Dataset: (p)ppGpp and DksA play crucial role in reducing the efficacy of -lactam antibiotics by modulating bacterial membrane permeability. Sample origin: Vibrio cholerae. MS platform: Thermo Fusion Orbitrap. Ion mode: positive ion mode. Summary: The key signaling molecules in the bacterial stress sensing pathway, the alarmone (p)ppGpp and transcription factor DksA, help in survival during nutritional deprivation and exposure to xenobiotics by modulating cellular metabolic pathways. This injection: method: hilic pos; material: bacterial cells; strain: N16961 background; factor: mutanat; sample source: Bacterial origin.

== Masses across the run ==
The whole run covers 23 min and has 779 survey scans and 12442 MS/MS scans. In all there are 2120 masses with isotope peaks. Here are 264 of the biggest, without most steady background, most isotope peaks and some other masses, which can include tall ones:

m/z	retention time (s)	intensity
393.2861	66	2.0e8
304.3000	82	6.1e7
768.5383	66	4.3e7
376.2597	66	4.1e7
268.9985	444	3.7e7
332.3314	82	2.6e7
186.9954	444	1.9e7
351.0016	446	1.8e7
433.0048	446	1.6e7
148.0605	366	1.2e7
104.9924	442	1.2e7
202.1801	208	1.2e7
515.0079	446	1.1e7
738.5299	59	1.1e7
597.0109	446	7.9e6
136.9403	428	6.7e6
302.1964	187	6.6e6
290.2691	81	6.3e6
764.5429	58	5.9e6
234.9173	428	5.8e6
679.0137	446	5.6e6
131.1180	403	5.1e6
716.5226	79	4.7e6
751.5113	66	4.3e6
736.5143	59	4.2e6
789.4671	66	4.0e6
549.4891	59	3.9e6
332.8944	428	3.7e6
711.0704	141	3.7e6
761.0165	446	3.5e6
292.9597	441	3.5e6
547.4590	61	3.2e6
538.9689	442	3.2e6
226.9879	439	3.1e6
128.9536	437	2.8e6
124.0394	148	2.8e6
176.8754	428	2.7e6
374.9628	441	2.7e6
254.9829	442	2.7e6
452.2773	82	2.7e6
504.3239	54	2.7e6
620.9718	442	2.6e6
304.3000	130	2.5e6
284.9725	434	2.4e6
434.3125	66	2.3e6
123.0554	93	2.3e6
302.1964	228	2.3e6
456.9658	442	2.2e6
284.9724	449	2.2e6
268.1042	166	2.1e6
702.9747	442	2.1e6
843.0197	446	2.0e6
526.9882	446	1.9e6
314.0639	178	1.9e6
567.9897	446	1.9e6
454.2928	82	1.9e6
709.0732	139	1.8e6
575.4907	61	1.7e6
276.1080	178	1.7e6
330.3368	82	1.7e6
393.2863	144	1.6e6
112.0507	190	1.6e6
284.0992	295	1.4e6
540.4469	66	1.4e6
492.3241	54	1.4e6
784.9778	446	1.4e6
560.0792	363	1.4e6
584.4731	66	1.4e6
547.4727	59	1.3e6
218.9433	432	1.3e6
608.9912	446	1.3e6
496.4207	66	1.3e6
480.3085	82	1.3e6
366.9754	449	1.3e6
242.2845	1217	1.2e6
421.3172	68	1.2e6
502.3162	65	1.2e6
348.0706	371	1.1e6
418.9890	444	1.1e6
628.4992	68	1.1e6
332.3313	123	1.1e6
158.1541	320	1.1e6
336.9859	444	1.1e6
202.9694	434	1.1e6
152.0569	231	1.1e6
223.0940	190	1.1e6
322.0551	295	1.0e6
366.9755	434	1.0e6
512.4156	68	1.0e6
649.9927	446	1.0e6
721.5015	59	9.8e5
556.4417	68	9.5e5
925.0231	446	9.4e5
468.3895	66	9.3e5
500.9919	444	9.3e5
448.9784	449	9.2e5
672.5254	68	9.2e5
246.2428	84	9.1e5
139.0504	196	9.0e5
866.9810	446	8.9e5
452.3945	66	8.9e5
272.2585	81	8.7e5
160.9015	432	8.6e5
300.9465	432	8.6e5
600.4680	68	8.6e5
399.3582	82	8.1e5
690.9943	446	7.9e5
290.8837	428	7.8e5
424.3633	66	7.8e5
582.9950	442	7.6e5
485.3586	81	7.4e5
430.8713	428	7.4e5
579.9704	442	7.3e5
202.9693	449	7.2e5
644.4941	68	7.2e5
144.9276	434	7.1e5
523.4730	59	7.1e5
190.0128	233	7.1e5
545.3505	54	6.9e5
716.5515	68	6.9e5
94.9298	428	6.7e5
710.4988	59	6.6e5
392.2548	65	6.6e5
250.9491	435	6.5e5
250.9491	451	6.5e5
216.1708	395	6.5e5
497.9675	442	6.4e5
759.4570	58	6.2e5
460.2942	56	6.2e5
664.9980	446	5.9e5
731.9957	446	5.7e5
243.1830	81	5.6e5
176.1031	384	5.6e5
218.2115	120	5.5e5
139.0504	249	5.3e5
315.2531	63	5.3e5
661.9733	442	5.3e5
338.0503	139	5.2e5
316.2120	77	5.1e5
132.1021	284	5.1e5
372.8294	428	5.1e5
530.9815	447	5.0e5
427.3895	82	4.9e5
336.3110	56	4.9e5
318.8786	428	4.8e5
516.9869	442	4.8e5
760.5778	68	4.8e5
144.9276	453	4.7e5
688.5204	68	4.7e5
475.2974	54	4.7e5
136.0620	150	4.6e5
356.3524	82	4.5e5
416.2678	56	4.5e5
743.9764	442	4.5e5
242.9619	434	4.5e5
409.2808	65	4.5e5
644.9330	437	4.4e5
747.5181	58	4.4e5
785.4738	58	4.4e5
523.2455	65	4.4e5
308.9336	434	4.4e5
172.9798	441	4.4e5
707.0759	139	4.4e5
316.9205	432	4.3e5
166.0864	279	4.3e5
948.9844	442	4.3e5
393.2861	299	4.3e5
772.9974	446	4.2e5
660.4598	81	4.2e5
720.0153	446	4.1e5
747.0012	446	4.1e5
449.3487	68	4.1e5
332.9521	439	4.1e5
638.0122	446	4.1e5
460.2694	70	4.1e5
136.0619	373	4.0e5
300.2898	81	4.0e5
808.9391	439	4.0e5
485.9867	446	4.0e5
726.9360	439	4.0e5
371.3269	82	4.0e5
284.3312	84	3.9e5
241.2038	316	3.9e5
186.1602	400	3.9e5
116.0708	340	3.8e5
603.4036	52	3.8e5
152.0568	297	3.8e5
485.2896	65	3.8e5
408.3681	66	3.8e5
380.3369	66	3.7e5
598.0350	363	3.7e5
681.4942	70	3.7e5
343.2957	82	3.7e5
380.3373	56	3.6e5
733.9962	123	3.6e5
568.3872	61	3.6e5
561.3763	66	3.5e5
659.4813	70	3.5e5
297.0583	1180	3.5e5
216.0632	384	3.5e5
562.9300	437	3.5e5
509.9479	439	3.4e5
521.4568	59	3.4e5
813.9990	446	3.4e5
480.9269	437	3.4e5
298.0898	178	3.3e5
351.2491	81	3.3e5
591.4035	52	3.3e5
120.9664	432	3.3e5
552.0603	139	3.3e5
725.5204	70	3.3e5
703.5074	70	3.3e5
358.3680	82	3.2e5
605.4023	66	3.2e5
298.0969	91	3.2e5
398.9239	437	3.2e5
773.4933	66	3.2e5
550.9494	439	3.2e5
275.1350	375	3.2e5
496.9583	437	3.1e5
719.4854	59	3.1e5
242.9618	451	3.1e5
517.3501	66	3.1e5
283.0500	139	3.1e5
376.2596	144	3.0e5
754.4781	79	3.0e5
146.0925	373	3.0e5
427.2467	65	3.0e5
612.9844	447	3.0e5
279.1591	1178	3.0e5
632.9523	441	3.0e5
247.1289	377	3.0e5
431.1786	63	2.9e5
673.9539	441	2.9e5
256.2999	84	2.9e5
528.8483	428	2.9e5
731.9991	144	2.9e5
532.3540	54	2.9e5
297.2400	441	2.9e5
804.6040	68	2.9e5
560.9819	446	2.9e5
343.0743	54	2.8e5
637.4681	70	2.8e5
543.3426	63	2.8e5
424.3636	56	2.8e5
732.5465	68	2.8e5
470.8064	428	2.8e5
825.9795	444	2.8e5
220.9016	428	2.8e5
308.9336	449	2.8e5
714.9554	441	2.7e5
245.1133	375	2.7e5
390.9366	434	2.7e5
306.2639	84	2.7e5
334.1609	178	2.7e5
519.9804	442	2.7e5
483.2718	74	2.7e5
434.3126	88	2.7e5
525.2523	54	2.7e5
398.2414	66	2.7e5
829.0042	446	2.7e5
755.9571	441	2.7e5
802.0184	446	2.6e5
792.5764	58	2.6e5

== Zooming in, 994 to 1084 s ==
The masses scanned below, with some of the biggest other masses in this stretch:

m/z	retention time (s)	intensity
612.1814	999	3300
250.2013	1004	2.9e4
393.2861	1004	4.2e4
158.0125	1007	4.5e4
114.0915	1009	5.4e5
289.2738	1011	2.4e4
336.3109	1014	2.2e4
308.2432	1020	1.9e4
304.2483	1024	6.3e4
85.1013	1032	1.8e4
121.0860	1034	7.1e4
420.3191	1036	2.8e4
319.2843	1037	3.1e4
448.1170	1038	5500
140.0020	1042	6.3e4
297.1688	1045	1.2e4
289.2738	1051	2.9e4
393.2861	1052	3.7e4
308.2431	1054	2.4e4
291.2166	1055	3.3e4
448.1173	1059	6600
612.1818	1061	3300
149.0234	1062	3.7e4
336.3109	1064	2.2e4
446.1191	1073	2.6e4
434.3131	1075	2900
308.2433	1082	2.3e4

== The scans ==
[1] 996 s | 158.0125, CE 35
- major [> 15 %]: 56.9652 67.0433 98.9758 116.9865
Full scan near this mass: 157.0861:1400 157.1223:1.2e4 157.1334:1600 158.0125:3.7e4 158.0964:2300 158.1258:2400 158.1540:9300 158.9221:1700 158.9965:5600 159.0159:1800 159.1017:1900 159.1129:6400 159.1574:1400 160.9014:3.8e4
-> Reads as inorganic or metal-containing ion. Confidence 0.65.

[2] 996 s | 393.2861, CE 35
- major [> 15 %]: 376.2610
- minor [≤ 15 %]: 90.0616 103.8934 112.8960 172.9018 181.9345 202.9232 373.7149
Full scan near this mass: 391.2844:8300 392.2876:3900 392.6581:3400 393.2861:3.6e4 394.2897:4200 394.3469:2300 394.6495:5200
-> Tentative composition C21H37N4O3+. A better scan would help confirm this. Confidence 0.84.
Annotated peaks:
376.2610 C21H34N3O3+ (NH3 lost)

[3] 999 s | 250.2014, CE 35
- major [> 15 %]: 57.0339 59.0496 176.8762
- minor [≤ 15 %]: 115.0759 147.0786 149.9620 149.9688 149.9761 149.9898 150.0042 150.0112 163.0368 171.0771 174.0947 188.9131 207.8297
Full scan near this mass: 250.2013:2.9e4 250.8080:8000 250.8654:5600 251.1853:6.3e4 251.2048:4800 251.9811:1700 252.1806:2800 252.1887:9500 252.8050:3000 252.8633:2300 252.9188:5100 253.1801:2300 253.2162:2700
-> Composition C12H28NO4+; not identified further. This ion alone may not settle the call. Confidence 0.96.
Annotated peaks:
57.0339 C3H5O+
59.0496 C3H7O+ (C9H21NO3 lost)
115.0759 C6H11O2+

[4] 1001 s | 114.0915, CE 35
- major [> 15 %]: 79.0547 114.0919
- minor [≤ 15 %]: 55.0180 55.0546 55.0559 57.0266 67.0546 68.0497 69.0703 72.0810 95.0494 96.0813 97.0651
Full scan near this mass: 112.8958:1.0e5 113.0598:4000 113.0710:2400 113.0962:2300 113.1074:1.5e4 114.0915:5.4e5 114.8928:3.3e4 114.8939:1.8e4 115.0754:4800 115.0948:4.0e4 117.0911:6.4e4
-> Composition C6H12NO+; not identified further. Confidence 1.00.
Annotated peaks:
55.0180 C3H3O+ (C3H9N lost)
55.0546 C4H7+ (C2H5NO lost)
67.0546 C5H7+ (CH5NO lost)
68.0497 C4H6N+ (C2H6O lost)
69.0703 C5H9+ (CH3NO lost)
72.0810 C4H10N+ (C2H2O lost)
79.0547 C6H7+ (H2O + NH3 lost)
96.0813 C6H10N+ (H2O lost)
97.0651 C6H9O+ (NH3 lost)
114.0919 C6H12NO+ (precursor)

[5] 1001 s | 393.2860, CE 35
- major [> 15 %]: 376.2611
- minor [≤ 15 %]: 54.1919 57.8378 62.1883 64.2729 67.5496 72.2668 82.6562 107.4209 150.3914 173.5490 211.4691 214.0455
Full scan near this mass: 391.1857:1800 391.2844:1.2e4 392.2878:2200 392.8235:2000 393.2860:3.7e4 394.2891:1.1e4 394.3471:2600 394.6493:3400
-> Composition C21H37N4O3+; not identified further. A better scan would help confirm this. Confidence 0.93.
Annotated peaks:
376.2611 C21H34N3O3+ (NH3 lost)

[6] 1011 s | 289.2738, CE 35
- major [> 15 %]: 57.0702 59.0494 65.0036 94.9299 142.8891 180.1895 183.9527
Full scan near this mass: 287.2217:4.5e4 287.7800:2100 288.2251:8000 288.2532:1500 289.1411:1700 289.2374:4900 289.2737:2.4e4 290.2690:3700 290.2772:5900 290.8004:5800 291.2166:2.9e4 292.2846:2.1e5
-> Tentative composition C17H37O3+. A better scan would help confirm this. Much of the strong signal is not assigned to this ion.

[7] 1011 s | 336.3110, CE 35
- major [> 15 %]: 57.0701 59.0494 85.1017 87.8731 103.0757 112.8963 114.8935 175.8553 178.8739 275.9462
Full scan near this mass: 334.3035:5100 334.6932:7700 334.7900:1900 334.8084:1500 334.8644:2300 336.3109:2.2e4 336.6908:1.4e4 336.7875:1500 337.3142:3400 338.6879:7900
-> Tentative composition C18H42NO4+. Much of the strong signal is not assigned to this ion.

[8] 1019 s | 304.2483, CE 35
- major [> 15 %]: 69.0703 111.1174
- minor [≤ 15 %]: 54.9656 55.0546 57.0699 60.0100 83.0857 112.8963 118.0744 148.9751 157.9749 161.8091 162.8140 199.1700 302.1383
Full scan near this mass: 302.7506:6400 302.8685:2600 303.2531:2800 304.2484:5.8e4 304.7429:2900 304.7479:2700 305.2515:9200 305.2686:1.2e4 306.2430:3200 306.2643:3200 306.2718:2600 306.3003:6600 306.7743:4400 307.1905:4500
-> Likely 2,2,4-Trimethyl-1,3-pentadienol diisobutyrate, CC(C)C(=O)OCC(C)(C)C(OC(=O)C(C)C)C(C)C (C16H30O4, [M+NH4]+). Confidence 0.90. Likely class: Carboxylic acids and derivatives.
Annotated peaks:
55.0546 C4H7+
57.0699 C4H9+
69.0703 C5H9+
111.1174 C8H15+ (C8H19NO4 lost)
199.1700 C12H23O2+ (C4H11NO2 lost)
Possible structures for C16H30O4 [M+NH4]+ (probability):
2,2,4-Trimethyl-1,3-pentadienol diisobutyrate, CC(C)C(=O)OCC(C)(C)C(OC(=O)C(C)C)C(C)C, p=90%
none of these, p=10%

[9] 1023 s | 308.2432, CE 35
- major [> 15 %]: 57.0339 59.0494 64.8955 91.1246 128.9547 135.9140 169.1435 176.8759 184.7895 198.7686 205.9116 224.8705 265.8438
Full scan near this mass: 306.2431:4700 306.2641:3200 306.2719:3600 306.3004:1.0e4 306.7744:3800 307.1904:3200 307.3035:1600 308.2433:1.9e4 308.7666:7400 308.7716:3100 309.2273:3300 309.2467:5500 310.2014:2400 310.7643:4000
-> Tentative composition C15H34NO5+. This ion alone may not settle the call. Much of the strong signal is not assigned to this ion.

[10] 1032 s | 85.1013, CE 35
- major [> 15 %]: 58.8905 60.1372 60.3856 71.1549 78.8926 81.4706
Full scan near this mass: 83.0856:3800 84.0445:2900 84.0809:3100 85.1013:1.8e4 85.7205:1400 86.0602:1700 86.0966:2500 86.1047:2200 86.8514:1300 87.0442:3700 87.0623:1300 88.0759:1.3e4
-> Composition C6H13+; not identified further. Possibly formed in the source. Much of the strong signal is not assigned to this ion.

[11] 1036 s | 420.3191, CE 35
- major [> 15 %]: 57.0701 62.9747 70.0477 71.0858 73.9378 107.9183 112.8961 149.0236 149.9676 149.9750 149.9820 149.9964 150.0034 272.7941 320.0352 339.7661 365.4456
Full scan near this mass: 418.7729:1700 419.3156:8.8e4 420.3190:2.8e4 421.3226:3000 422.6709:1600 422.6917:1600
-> Composition C26H43O4+; not identified further. The selected precursor is its M+1 isotope peak.

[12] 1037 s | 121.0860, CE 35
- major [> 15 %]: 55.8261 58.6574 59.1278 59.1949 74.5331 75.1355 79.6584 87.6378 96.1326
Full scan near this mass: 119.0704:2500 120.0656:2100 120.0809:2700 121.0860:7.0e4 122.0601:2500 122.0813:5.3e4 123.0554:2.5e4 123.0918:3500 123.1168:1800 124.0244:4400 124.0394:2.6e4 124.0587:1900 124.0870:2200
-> Tentative composition C5H13O3+. A better scan would help confirm this. Much of the strong signal is not assigned to this ion.

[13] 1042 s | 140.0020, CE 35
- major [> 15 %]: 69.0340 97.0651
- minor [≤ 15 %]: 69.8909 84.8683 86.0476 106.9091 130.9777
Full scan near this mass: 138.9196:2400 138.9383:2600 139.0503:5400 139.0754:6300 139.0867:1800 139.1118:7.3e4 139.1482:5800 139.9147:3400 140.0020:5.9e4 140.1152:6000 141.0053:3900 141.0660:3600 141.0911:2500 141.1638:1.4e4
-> No annotation.

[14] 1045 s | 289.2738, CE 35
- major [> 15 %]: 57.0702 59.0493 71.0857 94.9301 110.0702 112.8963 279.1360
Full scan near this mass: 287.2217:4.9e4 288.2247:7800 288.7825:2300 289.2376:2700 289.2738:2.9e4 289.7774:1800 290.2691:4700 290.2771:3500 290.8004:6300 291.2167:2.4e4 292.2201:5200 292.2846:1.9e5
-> Ion C17H37O3+, likely [M+H]+ of C17H36O3; structure open. Much of the strong signal is not assigned to this ion.

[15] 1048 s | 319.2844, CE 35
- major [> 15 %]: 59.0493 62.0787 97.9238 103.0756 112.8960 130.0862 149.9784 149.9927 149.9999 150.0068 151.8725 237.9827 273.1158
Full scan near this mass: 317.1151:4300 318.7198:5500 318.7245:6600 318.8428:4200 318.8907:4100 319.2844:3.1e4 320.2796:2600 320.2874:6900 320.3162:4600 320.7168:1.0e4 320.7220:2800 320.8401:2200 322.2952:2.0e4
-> Tentative composition C18H39O4+. This ion alone may not settle the call. Much of the strong signal is not assigned to this ion.

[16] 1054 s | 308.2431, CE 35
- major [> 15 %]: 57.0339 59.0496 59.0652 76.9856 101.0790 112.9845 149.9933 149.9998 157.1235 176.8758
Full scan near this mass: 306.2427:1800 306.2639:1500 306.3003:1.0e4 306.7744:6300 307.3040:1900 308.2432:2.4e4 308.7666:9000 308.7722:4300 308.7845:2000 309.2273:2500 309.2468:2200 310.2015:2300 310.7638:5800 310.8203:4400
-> Tentative composition C15H34NO5+. This ion alone may not settle the call.

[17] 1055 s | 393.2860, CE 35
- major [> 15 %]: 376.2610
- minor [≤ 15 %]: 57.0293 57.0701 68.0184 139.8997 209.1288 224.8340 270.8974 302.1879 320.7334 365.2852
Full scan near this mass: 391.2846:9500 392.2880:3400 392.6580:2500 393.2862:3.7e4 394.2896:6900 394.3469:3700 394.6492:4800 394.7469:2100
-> Tentative composition C21H37N4O3+. Confidence 0.52.
Annotated peaks:
57.0701 C4H9+
209.1288 C11H17N2O2+ (C10H20N2O lost)
376.2610 C21H34N3O3+ (NH3 lost)

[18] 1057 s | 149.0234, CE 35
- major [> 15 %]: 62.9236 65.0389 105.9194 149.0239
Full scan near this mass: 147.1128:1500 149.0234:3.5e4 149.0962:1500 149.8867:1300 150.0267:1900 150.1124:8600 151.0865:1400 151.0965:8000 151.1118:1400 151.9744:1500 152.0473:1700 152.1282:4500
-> Composition C8H5O3+; not identified further. Possibly formed in the source. Confidence 0.95.
Annotated peaks:
65.0389 C5H5+ (C3O3 lost)
149.0239 C8H5O3+ (precursor)

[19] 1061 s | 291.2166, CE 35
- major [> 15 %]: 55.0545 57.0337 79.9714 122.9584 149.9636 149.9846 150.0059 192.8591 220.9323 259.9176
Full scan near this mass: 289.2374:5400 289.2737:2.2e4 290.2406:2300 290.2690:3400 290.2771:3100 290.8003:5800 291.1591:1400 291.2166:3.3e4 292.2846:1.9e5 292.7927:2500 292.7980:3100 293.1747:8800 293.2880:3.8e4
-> Tentative composition C15H31O5+. Much of the strong signal is not assigned to this ion.

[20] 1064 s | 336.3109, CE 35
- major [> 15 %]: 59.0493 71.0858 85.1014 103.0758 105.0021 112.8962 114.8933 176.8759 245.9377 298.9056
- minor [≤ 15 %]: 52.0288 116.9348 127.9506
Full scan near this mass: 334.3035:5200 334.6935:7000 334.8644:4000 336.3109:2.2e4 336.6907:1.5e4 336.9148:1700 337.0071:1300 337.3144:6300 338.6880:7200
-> Tentative composition C18H42NO4+. Much of the strong signal is not assigned to this ion.

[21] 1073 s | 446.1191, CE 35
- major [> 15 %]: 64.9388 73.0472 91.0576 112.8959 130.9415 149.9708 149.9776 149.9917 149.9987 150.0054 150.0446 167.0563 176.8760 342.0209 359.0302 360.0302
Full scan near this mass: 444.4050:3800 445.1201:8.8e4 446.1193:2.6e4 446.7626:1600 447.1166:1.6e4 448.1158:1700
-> Reads as siloxane background ion. Confidence 0.95.

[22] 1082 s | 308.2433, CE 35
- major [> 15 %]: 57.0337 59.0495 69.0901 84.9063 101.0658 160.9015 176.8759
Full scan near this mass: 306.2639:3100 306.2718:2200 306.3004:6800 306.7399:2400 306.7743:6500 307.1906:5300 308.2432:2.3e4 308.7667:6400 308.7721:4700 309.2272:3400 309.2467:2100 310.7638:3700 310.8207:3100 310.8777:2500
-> Tentative composition C15H34NO5+. This ion alone may not settle the call. Much of the strong signal is not assigned to this ion.

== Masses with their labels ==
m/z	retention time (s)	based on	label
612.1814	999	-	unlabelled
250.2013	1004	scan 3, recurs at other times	probably C12H28NO4+ (perhaps background, or a peak's tail)
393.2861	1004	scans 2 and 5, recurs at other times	tentatively C21H37N4O3+ (perhaps background, or a peak's tail)
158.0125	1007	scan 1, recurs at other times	probably an inorganic or metal-containing ion (perhaps background, or a peak's tail)
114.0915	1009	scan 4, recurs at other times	C6H12NO+ (perhaps background, or a peak's tail)
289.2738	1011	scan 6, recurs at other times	tentatively C17H37O3+ (the spectrum may be mixed) (perhaps background, or a peak's tail)
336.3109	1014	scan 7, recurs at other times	tentatively C18H42NO4+ (the spectrum may be mixed) (perhaps background, or a peak's tail)
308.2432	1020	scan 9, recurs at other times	tentatively C15H34NO5+ (the spectrum may be mixed) (perhaps background, or a peak's tail)
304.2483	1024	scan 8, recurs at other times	likely 2,2,4-Trimethyl-1,3-pentadienol diisobutyrate, C16H30O4 [M+NH4]+, usually a lab contaminant (perhaps background, or a peak's tail)
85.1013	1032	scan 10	probably C6H13+ (the spectrum may be mixed)
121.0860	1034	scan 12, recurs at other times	tentatively C5H13O3+ (the spectrum may be mixed) (perhaps background, or a peak's tail)
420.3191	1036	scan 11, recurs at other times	perhaps an isotope peak of C26H43O4+ (perhaps background, or a peak's tail)
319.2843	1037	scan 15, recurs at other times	tentatively C18H39O4+ (the spectrum may be mixed) (perhaps background, or a peak's tail)
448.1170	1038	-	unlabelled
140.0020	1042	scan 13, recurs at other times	unlabelled (perhaps background, or a peak's tail)
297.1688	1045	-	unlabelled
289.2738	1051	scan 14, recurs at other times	probably C17H36O3 [M+H]+ (the spectrum may be mixed) (perhaps background, or a peak's tail)
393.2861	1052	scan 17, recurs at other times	tentatively C21H37N4O3+ (perhaps background, or a peak's tail)
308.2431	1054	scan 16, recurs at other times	tentatively C15H34NO5+ (perhaps background, or a peak's tail)
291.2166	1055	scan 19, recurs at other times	tentatively C15H31O5+ (the spectrum may be mixed) (perhaps background, or a peak's tail)
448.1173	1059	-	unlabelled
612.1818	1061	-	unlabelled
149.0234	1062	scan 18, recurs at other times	C8H5O3+ (perhaps background, or a peak's tail)
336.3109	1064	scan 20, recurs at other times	tentatively C18H42NO4+ (the spectrum may be mixed) (perhaps background, or a peak's tail)
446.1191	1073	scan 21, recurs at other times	probably a siloxane background ion (perhaps background, or a peak's tail)
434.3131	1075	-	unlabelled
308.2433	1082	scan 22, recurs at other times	tentatively C15H34NO5+ (the spectrum may be mixed) (perhaps background, or a peak's tail)